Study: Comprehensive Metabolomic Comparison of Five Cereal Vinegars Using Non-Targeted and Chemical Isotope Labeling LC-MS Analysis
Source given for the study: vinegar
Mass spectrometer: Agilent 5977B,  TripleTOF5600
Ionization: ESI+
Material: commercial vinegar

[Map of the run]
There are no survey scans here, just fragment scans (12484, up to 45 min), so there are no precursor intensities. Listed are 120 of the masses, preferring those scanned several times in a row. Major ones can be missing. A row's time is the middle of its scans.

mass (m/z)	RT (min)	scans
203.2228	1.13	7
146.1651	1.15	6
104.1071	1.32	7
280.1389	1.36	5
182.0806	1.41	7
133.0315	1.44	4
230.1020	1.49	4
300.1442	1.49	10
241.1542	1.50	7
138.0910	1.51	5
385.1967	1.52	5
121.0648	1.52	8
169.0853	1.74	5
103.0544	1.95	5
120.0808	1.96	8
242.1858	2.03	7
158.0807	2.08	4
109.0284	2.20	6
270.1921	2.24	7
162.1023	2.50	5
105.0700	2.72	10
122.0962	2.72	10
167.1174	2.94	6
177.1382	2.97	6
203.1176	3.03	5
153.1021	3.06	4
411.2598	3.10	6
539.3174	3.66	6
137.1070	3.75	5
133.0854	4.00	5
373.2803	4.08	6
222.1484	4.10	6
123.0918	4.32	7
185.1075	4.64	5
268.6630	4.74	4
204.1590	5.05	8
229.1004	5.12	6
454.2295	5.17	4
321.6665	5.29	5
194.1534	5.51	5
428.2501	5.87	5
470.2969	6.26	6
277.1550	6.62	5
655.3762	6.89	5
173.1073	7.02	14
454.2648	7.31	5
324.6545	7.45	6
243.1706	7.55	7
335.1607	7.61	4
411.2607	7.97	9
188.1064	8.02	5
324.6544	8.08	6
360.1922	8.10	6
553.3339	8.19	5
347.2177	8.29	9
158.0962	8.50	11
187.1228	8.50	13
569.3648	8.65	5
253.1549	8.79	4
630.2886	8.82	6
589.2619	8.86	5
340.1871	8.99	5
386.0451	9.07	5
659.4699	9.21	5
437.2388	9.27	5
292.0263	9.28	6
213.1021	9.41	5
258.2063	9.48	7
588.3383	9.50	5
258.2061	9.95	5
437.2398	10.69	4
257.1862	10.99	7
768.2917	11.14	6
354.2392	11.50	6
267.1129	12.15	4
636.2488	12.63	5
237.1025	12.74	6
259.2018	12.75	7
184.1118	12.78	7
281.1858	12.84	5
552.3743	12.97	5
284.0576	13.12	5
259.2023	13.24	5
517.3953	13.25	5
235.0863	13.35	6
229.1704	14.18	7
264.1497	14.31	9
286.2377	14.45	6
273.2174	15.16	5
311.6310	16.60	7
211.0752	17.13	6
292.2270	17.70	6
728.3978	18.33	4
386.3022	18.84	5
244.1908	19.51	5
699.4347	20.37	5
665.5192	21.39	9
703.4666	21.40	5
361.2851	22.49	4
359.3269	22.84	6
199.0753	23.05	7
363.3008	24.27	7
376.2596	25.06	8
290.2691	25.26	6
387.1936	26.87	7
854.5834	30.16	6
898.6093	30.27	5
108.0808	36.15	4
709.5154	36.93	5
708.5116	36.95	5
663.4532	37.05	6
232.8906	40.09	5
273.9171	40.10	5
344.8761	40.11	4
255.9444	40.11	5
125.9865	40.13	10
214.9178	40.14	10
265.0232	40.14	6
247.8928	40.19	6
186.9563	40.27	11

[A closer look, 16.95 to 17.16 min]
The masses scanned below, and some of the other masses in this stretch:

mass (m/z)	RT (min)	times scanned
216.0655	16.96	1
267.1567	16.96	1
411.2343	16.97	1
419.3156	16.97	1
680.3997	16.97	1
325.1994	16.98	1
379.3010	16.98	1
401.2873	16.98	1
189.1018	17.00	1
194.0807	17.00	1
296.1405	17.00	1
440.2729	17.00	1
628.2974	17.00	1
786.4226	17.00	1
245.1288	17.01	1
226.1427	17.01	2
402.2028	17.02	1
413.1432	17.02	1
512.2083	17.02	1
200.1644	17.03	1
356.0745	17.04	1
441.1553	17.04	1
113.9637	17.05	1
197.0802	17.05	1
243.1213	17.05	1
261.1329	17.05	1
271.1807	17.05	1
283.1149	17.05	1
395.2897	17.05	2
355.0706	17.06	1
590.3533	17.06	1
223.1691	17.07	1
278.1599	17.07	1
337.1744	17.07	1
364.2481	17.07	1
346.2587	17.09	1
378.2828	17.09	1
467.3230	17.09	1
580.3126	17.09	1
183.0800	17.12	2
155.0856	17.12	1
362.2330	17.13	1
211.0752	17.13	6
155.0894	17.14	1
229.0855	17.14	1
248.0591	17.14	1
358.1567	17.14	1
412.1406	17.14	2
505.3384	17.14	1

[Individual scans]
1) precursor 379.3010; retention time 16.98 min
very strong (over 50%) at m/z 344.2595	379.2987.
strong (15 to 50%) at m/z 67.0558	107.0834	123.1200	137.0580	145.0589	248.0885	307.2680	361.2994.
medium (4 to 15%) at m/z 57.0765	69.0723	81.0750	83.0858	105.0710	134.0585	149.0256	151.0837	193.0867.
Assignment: Small ions: 105.0710 C8H9+, 83.0858 C6H11+.

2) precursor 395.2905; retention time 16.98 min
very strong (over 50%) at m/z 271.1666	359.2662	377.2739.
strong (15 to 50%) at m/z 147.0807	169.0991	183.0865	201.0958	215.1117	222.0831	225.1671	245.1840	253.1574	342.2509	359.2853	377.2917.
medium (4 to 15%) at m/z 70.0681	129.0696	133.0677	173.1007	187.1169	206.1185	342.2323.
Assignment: Best ion formula, uncertain: C22H39N2O4+. This spectrum alone may not be enough to confirm it.

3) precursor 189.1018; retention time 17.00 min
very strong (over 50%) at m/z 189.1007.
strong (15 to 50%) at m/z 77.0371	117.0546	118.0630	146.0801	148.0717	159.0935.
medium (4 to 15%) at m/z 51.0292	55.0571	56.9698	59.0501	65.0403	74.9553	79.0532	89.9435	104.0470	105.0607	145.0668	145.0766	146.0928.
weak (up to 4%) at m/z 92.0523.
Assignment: Best ion formula, uncertain: C11H13N2O+. Much of the strong signal is not assigned to this ion.

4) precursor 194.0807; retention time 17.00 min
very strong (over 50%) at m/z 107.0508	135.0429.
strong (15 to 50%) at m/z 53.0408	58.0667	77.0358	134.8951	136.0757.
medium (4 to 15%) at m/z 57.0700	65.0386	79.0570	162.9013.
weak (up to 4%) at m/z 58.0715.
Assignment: Best ion formula, uncertain: C10H12NO3+. This spectrum alone may not be enough to confirm it. Much of the strong signal is not assigned to this ion.

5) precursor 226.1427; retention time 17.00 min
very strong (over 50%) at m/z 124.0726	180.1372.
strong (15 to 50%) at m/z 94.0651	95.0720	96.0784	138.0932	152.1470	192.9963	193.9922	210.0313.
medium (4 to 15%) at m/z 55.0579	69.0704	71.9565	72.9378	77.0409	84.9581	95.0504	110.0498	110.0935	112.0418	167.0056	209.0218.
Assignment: Precursor loses CH2O2 to 180.1372. Small ions: 94.0651 C6H8N+, 69.0704 C5H9+.

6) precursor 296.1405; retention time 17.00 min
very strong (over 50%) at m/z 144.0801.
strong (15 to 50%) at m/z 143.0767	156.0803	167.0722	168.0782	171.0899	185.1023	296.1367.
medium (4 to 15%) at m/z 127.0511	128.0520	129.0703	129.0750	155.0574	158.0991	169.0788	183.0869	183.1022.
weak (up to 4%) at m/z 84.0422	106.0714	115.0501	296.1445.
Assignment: Formula candidates: C15H23NO3P+ 0.08. Small ions: 156.0803 C11H10N+, 129.0703 C10H9+.

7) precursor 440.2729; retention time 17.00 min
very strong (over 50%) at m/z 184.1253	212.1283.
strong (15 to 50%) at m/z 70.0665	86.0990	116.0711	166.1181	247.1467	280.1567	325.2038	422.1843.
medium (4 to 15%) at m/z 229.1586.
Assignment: Best ion formula, uncertain: C22H38N3O6+. A better scan would help confirm this.

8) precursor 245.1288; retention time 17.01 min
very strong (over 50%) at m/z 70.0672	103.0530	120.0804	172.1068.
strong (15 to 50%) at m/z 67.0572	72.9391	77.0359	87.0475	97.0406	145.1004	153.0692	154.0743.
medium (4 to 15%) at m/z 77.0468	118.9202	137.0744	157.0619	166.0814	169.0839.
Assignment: Small ions: 120.0804 C8H10N+, 97.0406 C4H5N2O+. Possible markers: 120.0804 (phenylalanine immonium).

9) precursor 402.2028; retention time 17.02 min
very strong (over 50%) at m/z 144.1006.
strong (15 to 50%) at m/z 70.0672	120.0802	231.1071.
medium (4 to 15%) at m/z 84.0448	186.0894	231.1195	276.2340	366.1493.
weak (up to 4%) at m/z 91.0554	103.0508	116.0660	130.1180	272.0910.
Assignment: Best ion formula, uncertain: C21H33KNO4+. This ion alone may not settle the call.

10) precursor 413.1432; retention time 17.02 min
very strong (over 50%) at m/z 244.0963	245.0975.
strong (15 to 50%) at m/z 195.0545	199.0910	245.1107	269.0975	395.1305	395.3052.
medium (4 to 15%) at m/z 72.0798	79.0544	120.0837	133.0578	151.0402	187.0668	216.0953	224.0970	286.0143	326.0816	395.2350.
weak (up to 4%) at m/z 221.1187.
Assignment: Formula candidates: C20H24ClF2N2O3+ 0.54; C19H24F2N2O4P+ 0.45. The first would be C20H23ClF2N2O3 as [M+H]+. Small ions: 79.0544 C6H7+, 72.0798 C4H10N+.

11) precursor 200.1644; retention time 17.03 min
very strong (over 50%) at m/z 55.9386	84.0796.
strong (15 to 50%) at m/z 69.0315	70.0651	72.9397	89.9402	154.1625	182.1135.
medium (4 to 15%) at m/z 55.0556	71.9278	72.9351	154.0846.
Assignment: Ion C11H22NO2+, likely [M+H]+ of C11H21NO2; structure open.

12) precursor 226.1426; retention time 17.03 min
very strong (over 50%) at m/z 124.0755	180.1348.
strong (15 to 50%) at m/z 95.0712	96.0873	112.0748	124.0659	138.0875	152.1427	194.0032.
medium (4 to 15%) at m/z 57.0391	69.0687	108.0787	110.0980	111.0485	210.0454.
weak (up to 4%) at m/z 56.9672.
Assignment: Best ion formula, uncertain: C12H20NO3+. This spectrum alone may not be enough to confirm it.

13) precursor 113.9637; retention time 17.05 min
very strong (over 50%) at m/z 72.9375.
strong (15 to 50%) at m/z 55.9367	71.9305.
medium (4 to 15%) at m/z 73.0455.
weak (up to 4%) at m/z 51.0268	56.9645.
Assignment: Reads as inorganic or metal-containing ion.

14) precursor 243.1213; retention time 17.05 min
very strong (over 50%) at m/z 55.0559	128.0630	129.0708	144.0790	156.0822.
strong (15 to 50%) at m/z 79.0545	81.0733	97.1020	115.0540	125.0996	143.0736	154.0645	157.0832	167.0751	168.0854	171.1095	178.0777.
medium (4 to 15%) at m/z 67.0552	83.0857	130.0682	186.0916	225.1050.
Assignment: Small ions: 129.0708 C10H9+, 115.0540 C9H7+, 97.1020 C7H13+, 83.0857 C6H11+, 79.0545 C6H7+.

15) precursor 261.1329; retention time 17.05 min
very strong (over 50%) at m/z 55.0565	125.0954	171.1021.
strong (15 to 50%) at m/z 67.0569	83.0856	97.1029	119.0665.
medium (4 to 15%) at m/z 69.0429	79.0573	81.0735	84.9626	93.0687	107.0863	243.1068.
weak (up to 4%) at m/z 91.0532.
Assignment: Small ions: 107.0863 C8H11+, 83.0856 C6H11+.

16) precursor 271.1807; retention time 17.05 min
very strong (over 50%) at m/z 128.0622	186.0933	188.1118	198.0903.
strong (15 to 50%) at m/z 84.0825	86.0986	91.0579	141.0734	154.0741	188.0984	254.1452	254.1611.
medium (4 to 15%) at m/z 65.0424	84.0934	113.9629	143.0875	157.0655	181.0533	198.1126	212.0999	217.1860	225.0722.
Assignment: Ion C17H23N2O+, likely [M+H]+ of C17H22N2O; structure open. Much of the strong signal is not assigned to this ion.

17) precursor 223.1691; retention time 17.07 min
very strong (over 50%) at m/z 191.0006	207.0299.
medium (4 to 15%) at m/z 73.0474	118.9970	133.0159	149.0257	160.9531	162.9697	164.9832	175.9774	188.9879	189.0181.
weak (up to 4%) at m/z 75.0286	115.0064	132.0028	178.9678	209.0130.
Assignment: Best ion formula, uncertain: C14H23O2+. This spectrum alone may not be enough to confirm it. Much of the strong signal is not assigned to this ion.

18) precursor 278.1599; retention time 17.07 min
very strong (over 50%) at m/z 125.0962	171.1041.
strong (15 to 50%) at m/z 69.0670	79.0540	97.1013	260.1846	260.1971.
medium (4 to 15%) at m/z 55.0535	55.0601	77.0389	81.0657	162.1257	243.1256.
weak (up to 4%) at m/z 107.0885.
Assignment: Formula candidates: C12H24NO6+ 0.20. Small ions: 97.1013 C7H13+, 77.0389 C6H5+, 55.0535 C4H7+.

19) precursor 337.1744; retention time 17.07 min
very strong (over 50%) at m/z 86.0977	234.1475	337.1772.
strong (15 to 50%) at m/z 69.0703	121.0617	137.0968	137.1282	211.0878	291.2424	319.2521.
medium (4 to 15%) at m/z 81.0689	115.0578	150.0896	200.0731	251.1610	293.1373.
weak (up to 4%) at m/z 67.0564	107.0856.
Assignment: Small ions: 137.0968 C9H13O+, 69.0703 C5H9+.

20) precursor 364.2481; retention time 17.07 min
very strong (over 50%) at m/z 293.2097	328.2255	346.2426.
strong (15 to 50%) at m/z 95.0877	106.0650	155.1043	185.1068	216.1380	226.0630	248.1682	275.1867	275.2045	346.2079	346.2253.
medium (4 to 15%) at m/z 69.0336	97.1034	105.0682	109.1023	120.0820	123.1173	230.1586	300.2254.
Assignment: Precursor loses 2 H2O to 328.2255. Small ions: 123.1173 C9H15+, 120.0820 C8H10N+, 109.1023 C8H13+, 106.0650 C7H8N+.

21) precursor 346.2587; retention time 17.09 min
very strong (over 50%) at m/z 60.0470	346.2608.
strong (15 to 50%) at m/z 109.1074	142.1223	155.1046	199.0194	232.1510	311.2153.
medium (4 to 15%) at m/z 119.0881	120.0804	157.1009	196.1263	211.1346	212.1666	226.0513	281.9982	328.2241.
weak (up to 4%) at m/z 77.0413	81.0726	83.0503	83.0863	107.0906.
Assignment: Small ions: 120.0804 C8H10N+, 83.0863 C6H11+, 83.0503 C5H7O+. Possible markers: 120.0804 (phenylalanine immonium).

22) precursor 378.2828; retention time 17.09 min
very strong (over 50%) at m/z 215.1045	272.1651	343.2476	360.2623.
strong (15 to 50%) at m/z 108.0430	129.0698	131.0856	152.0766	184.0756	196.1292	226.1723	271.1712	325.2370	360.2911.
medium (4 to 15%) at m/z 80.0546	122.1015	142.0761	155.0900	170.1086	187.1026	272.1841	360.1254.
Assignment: Best ion formula, uncertain: C22H37N2O3+. What was isolated is the M+1 isotope of that ion.

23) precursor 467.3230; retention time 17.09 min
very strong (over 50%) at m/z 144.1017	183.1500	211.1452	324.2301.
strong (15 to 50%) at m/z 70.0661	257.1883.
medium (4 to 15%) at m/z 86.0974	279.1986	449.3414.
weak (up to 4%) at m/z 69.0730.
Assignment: Ion C24H43N4O5+, likely [M+H]+ of C24H42N4O5; structure open.

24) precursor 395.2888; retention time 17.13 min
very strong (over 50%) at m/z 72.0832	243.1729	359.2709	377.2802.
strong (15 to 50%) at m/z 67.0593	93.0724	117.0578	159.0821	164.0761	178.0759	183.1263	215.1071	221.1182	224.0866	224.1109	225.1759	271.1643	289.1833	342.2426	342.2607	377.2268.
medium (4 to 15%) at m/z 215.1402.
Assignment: Best ion formula, uncertain: C22H39N2O4+.

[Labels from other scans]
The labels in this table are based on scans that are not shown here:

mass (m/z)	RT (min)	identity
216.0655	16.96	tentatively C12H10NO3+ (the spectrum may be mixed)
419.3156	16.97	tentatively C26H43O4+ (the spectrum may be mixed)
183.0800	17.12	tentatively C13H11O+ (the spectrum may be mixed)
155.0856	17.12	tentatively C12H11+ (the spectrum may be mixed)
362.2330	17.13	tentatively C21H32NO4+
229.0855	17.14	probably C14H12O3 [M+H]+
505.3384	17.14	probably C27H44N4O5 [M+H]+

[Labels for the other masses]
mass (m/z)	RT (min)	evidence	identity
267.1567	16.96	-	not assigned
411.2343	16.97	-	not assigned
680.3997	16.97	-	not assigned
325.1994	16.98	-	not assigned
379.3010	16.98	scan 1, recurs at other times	not assigned (perhaps background, or a peak's tail)
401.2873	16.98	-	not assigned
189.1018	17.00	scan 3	tentatively C11H13N2O+ (the spectrum may be mixed)
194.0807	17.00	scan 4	tentatively C10H12NO3+ (the spectrum may be mixed)
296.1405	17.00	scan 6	not assigned
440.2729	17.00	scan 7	tentatively C22H38N3O6+
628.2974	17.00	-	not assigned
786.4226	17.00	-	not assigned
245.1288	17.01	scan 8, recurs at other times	not assigned (perhaps background, or a peak's tail)
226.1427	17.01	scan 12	tentatively C12H20NO3+
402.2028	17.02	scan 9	tentatively C21H33KNO4+
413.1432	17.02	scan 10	not assigned
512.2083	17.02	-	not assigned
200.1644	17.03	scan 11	probably C11H21NO2 [M+H]+
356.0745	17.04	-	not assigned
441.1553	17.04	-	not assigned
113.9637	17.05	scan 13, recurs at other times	probably an inorganic or metal-containing ion (perhaps background, or a peak's tail)
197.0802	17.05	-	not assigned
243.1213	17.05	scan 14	not assigned
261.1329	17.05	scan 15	not assigned
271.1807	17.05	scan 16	probably C17H22N2O [M+H]+ (the spectrum may be mixed)
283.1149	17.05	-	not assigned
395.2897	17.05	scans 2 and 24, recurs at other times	tentatively C22H39N2O4+ (perhaps background, or a peak's tail)
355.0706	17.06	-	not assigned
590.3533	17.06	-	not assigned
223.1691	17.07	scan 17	tentatively C14H23O2+ (the spectrum may be mixed)
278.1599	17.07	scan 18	not assigned
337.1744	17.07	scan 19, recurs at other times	not assigned (perhaps background, or a peak's tail)
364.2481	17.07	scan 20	not assigned
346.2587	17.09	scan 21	not assigned
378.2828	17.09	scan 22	perhaps an isotope peak of C22H37N2O3+
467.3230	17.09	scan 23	probably C24H42N4O5 [M+H]+
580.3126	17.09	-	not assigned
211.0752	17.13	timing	probably [M+H-H2O]+ of the molecule that gives 229.0855 (C14H12O3)
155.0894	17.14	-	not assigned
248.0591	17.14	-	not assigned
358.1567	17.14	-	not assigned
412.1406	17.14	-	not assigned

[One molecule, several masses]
- At 17.14 min, 2 masses probably come from one molecule, C14H12O3: 229.0855 [M+H]+ and 211.0752 [M+H-H2O]+.